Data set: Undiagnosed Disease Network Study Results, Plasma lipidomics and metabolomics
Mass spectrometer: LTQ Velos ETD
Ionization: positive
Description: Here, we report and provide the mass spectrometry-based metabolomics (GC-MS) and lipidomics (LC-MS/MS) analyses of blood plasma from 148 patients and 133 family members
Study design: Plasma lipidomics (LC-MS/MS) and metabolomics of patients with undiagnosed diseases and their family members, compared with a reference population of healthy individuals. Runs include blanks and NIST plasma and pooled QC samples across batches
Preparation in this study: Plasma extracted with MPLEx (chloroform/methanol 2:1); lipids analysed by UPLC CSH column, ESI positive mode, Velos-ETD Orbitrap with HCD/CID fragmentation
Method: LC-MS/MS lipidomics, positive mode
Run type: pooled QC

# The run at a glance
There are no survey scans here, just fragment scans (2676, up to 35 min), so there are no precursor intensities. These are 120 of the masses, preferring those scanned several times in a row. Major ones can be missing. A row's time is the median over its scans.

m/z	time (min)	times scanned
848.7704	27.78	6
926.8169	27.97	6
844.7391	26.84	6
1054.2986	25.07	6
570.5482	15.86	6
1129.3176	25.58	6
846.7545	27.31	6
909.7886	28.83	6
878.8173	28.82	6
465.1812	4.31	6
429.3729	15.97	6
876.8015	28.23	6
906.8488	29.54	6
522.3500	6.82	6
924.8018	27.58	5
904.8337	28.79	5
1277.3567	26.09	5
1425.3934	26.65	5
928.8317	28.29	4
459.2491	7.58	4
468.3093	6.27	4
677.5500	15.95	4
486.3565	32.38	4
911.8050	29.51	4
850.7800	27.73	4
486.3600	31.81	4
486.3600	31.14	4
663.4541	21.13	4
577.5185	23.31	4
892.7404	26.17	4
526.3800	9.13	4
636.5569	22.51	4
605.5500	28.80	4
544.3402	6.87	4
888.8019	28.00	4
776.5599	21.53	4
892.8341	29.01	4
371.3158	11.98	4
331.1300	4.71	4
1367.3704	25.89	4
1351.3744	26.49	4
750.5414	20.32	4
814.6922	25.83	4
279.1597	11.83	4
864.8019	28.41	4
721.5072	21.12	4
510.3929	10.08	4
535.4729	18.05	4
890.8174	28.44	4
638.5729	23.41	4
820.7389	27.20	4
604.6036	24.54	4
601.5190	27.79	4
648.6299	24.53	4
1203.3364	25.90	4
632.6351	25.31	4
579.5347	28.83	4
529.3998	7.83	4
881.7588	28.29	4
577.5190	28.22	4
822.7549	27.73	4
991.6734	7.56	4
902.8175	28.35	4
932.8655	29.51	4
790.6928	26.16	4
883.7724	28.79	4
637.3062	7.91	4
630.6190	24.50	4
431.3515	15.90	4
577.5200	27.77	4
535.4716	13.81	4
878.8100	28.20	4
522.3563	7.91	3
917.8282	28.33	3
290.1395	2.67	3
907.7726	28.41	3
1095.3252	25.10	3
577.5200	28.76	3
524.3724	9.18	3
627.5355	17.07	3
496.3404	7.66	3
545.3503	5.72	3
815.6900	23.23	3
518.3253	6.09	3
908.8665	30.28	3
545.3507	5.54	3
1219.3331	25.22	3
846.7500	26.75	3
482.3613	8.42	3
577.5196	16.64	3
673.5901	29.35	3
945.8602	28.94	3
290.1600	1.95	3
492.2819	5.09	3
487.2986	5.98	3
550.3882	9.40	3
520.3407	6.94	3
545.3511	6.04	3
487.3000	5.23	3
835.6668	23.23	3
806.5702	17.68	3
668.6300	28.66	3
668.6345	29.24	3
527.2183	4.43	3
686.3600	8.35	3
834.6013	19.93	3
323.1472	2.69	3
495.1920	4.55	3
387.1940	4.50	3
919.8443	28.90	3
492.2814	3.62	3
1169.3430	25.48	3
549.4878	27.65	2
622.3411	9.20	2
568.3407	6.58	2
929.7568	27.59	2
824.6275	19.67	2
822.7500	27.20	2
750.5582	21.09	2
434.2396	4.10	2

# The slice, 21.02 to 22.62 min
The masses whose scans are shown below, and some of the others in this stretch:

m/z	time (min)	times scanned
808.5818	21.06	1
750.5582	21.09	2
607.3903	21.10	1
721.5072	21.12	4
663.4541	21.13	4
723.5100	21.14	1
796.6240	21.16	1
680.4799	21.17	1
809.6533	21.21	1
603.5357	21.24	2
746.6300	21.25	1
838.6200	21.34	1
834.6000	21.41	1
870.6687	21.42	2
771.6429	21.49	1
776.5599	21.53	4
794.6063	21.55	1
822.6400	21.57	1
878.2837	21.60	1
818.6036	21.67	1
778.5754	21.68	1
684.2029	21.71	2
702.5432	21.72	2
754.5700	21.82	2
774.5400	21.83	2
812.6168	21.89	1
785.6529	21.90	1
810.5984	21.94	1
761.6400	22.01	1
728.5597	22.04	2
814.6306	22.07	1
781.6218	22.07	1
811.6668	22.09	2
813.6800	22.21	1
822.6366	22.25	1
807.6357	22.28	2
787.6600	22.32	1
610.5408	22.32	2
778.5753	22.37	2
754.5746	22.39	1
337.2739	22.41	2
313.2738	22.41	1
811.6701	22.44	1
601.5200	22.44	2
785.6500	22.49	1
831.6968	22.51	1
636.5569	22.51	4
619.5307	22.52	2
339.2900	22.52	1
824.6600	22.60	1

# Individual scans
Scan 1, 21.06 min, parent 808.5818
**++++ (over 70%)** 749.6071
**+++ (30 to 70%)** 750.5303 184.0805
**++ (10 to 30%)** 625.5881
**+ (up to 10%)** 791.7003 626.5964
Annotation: Tentative composition C44H84NNaO8P+. A better scan would help confirm this.

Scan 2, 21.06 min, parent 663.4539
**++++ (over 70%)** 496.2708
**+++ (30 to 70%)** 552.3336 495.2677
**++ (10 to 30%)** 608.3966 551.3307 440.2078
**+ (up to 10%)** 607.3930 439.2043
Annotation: Assigned ions: 551.3307 C34H48O4P+, 495.2677 C30H40O4P+, 439.2043 C26H32O4P+. [M+H]+ of C42H63O4P, probably Tris(2,4-di-tert-butylphenyl)phosphate, CC(C)(C)c1ccc(OP(=O)(Oc2ccc(C(C)(C)C)cc2C(C)(C)C)Oc2ccc(C(C)(C)C)cc2C(C)(C)C)c(C(C)(C)C)c1.

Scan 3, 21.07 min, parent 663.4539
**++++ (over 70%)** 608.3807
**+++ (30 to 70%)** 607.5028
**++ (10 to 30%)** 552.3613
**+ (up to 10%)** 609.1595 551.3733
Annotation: Composition C42H64O4P+; not identified further. A better scan would help confirm this. Much of the strong signal is not assigned to this ion.

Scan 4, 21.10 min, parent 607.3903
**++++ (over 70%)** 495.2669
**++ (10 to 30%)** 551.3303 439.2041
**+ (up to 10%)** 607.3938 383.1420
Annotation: Mass differences fit C4H8 to 551.3303. Fragments: 551.3303 C34H48O4P+, 495.2669 C30H40O4P+, 439.2041 C26H32O4P+. Likely formula C38H55O4P ([M+H]+, ion C38H56O4P+).
Possible structures for C38H55O4P [M+H]+ (probability):
  CC(C)(C)c1ccc(OP(=O)(Oc2ccc(C(C)(C)C)cc2C(C)(C)C)Oc2ccc(C(C)(C)C)cc2C(C)(C)C)cc1 (in silico), p=0.16
  (2-tert-butylphenyl) bis(2,4-ditert-butylphenyl) phosphate, CC(C)(C)c1ccc(OP(=O)(Oc2ccccc2C(C)(C)C)Oc2ccc(C(C)(C)C)cc2C(C)(C)C)c(C(C)(C)C)c1, p=0.04
  none of these, p=0.80

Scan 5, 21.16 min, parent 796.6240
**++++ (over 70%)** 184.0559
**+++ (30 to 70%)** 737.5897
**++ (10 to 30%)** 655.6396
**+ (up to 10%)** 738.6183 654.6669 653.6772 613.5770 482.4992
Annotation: Tentative composition C46H87NO7P+. A better scan would help confirm this. Much of the strong signal is not assigned to this ion.

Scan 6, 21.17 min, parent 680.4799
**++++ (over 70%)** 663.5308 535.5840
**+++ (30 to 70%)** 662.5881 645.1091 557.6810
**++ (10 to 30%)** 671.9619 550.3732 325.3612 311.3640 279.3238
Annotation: Tentative composition C42H67NO4P+. Another ion of the same compound would help confirm this. Much of the strong signal is not assigned to this ion.

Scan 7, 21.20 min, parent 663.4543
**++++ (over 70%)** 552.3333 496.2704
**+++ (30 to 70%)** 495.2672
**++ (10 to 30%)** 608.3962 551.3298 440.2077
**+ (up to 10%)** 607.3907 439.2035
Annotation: Assigned product ions: 551.3298 C34H48O4P+, 495.2672 C30H40O4P+. [M+H]+ of C42H63O4P, probably Tris(2,4-di-tert-butylphenyl)phosphate, CC(C)(C)c1ccc(OP(=O)(Oc2ccc(C(C)(C)C)cc2C(C)(C)C)Oc2ccc(C(C)(C)C)cc2C(C)(C)C)c(C(C)(C)C)c1.

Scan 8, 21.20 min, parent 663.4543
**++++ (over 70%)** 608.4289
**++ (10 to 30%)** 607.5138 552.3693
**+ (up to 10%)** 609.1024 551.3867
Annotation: Composition C42H64O4P+; not identified further. A better scan would help confirm this. Much of the strong signal is not assigned to this ion.

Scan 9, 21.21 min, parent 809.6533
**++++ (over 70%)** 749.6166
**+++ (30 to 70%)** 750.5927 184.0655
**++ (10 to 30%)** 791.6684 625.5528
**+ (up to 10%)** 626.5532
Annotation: Tentative composition C47H90N2O6P+. A better scan would help confirm this.

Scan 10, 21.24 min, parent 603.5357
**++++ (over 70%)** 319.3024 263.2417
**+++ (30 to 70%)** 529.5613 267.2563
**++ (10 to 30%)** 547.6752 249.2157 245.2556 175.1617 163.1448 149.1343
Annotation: Tentative composition C39H71O4+.

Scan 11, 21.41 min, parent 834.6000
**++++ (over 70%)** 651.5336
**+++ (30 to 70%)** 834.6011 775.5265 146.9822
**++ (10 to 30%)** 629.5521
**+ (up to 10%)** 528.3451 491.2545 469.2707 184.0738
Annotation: Mass differences fit C3H9N to 775.5265. Peaks explained: 775.5265 C43H77NaO8P+, 146.9822 C2H5NaO4P+. Tentative composition C46H86NNaO8P+.

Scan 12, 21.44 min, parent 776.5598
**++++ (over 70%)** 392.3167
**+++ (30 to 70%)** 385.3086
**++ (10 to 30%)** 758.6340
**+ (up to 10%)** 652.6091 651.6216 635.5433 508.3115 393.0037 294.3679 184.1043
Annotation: Composition C45H79NO7P+; not identified further. A better scan would help confirm this.

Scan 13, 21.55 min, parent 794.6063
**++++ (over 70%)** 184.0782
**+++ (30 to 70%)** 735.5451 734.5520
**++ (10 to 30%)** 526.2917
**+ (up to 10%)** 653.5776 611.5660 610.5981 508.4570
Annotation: Fragments: 734.5520 C43H77NO6P+, 526.2917 C27H45NO7P+. Composition C46H85NO7P+; not identified further. Much of the strong signal is not assigned to this ion.

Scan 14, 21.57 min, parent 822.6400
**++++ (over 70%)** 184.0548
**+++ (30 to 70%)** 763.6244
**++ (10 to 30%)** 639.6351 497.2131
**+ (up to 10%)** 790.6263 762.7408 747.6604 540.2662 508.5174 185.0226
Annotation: Tentative composition C48H89NO7P+. A better scan would help confirm this. Much of the strong signal is not assigned to this ion.

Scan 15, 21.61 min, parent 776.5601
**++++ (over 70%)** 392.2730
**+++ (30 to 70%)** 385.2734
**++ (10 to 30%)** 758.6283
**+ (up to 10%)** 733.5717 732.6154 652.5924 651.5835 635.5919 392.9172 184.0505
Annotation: Tentative composition C45H79NO7P+. A better scan would help confirm this.

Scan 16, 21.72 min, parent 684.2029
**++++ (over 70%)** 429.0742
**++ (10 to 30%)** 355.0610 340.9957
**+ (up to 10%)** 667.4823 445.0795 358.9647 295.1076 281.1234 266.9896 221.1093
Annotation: Reads as siloxane background ion. A better scan would help confirm this.

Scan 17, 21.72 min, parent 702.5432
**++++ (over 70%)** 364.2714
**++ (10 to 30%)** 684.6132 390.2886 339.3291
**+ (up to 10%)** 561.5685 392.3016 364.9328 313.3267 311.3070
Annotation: Composition C39H77NO7P+; not identified further. A better scan would help confirm this.

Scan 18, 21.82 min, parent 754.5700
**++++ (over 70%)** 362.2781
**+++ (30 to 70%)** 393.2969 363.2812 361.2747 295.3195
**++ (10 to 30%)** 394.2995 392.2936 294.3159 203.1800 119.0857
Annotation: Low-mass fragments fit 119.0857 C9H11+.

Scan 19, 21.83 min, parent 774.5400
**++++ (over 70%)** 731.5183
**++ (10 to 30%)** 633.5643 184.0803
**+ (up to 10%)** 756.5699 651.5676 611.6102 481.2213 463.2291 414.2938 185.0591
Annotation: Tentative composition C43H78NNaO7P+. A better scan would help confirm this.

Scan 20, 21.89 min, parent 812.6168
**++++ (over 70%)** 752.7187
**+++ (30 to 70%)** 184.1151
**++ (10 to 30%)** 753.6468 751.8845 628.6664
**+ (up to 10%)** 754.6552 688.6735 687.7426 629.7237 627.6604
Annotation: Composition C46H87NO8P+; not identified further. Much of the strong signal is not assigned to this ion.

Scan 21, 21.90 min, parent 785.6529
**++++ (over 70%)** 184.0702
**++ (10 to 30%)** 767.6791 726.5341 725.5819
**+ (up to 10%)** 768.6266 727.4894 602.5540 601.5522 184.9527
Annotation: Tentative composition C45H90N2O6P+.

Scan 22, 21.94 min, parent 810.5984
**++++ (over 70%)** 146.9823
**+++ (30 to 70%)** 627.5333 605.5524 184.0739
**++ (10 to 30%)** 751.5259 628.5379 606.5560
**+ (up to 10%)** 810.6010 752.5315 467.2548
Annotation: Mass differences fit C3H9N to 751.5259. Tentative composition C44H86NNaO8P+. A better scan would help confirm this.

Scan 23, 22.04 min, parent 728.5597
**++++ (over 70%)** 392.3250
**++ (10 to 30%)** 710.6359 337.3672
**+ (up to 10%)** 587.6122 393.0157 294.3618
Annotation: Composition C41H79NO7P+; not identified further. A better scan would help confirm this.

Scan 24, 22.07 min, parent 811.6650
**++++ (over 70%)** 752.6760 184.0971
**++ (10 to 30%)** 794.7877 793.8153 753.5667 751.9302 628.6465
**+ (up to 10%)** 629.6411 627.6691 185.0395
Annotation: Tentative composition C47H92N2O6P+. A better scan would help confirm this.

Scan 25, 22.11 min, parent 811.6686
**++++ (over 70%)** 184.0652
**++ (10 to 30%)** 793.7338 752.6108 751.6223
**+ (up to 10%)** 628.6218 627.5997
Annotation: Likely the lipid SM 42:3;O2 (C47H91N2O6P, [M+H]+). A better scan would help confirm this.

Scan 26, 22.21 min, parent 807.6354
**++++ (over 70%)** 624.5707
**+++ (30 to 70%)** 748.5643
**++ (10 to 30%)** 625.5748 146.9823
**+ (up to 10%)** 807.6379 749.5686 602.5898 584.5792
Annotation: Mass differences fit C3H9N to 748.5643. Fragment formulas: 748.5643 C42H80NNaO6P+, 146.9823 C2H5NaO4P+. Tentatively the lipid SM 40:2;O2 (C45H89N2O6P, [M+Na]+).

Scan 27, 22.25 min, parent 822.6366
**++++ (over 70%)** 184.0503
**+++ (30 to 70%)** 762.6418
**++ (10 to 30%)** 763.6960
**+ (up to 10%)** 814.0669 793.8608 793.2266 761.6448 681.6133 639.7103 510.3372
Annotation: Tentative composition C48H89NO7P+. A better scan would help confirm this.

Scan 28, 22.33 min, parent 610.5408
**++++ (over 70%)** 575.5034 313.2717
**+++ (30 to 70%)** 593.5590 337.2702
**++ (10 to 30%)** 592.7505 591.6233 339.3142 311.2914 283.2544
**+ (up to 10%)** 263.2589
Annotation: Mass differences fit H2O + NH3 to 575.5034. Likely formula C37H68O5 ([M+NH4]+, ion C37H72NO5+).

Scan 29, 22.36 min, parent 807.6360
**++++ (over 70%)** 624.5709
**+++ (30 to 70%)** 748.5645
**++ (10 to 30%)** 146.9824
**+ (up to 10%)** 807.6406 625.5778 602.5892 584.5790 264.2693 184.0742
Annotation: Mass differences fit C3H9N to 748.5645. Peaks explained: 748.5645 C42H80NNaO6P+, 146.9824 C2H5NaO4P+. Tentatively the lipid SM 40:2;O2 (C45H89N2O6P, [M+Na]+).

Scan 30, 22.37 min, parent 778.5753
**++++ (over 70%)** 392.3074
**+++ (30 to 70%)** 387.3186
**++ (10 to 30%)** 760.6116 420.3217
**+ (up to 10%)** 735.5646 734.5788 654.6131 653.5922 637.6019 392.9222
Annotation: Composition C45H81NO7P+; not identified further. Class: Glycerophospholipids. A better scan would help confirm this.

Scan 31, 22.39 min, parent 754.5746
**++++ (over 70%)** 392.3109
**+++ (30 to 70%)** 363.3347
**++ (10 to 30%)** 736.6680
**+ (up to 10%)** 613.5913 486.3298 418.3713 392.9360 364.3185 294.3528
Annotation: Composition C43H81NO7P+; not identified further. A better scan would help confirm this.

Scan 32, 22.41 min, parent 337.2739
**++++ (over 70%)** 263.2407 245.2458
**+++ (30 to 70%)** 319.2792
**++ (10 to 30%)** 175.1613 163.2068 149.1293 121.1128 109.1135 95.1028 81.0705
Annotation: Tentative composition C21H37O3+. Much of the strong signal is not assigned to this ion.

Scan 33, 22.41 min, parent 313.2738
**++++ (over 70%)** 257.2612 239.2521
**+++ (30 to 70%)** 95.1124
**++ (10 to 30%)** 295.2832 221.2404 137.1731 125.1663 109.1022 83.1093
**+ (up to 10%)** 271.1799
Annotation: Composition C19H37O3+; not identified further. A better scan would help confirm this. Much of the strong signal is not assigned to this ion.

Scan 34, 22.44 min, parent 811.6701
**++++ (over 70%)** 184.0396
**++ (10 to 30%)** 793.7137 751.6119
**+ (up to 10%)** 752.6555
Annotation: Likely the lipid SM 42:3;O2 (C47H91N2O6P, [M+H]+). A better scan would help confirm this.

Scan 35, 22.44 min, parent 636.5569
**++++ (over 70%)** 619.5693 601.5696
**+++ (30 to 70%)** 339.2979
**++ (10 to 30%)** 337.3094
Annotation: Tentative composition C39H74NO5+. A better scan would help confirm this. Much of the strong signal is not assigned to this ion.

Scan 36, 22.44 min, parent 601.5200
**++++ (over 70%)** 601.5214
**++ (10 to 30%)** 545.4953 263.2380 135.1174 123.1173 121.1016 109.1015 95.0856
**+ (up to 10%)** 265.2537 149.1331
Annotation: Tentative composition C39H69O4+.

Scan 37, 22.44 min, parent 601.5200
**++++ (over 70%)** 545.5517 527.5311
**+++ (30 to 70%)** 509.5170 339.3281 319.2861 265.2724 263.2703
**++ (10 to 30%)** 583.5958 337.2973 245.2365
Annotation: Tentative composition C39H69O4+. Much of the strong signal is not assigned to this ion.

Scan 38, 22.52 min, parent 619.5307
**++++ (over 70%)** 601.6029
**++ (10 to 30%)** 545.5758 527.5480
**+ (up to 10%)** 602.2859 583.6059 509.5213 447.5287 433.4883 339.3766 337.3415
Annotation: Reads as inorganic or metal-containing ion.

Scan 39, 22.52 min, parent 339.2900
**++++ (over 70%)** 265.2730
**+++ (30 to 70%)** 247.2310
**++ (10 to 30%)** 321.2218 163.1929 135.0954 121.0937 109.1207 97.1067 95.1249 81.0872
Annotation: Tentative composition C21H39O3+. A better scan would help confirm this. Much of the strong signal is not assigned to this ion.

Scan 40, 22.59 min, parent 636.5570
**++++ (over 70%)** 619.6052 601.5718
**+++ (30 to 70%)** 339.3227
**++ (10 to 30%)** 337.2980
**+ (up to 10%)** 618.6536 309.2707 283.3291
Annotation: Reads as inorganic or metal-containing ion.

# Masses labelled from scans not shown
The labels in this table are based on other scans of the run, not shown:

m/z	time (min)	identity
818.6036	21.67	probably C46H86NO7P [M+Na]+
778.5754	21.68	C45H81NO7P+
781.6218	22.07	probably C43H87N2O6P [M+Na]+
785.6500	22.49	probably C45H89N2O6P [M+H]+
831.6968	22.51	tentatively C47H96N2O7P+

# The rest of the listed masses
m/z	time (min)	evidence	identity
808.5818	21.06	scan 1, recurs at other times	tentatively C44H84NNaO8P+ (perhaps background, or a peak's tail)
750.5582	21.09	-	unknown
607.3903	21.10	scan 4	probably C38H55O4P [M+H]+
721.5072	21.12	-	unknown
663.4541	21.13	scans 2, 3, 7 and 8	likely Tris(2,4-di-tert-butylphenyl)phosphate, C42H63O4P [M+H]+, usually a lab contaminant
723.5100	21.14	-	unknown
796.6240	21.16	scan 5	tentatively C46H87NO7P+ (the spectrum may be mixed)
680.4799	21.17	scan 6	tentatively C42H67NO4P+ (the spectrum may be mixed)
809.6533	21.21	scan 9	tentatively C47H90N2O6P+
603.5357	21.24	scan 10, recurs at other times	tentatively C39H71O4+ (perhaps background, or a peak's tail)
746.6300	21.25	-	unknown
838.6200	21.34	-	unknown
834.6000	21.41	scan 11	tentatively C46H86NNaO8P+
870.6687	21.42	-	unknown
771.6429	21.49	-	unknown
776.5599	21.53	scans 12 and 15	probably C45H79NO7P+
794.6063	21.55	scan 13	probably C46H85NO7P+ (the spectrum may be mixed)
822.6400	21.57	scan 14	tentatively C48H89NO7P+ (the spectrum may be mixed)
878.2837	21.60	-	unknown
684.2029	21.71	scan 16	probably a siloxane background ion
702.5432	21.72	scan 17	probably C39H77NO7P+
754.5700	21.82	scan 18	unknown
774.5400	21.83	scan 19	tentatively C43H78NNaO7P+
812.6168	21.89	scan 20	probably C46H87NO8P+ (the spectrum may be mixed)
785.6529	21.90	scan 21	tentatively C45H90N2O6P+
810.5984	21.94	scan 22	tentatively C44H86NNaO8P+
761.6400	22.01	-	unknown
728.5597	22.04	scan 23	probably C41H79NO7P+
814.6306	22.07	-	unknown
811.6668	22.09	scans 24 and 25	likely SM 42:3;O2, C47H91N2O6P [M+H]+
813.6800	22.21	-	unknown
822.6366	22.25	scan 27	tentatively C48H89NO7P+
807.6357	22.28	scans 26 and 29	tentatively SM 40:2;O2, C45H89N2O6P [M+Na]+
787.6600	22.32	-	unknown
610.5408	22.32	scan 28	probably C37H68O5 [M+NH4]+
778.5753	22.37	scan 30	probably C45H81NO7P+
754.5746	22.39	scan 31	probably C43H81NO7P+
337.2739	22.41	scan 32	tentatively C21H37O3+ (the spectrum may be mixed)
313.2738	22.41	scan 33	probably C19H37O3+ (the spectrum may be mixed)
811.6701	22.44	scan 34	likely SM 42:3;O2, C47H91N2O6P [M+H]+
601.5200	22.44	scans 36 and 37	tentatively C39H69O4+
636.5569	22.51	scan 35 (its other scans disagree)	tentatively C39H74NO5+ (the spectrum may be mixed)
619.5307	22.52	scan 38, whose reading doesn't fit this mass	unknown
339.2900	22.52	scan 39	tentatively C21H39O3+ (the spectrum may be mixed)
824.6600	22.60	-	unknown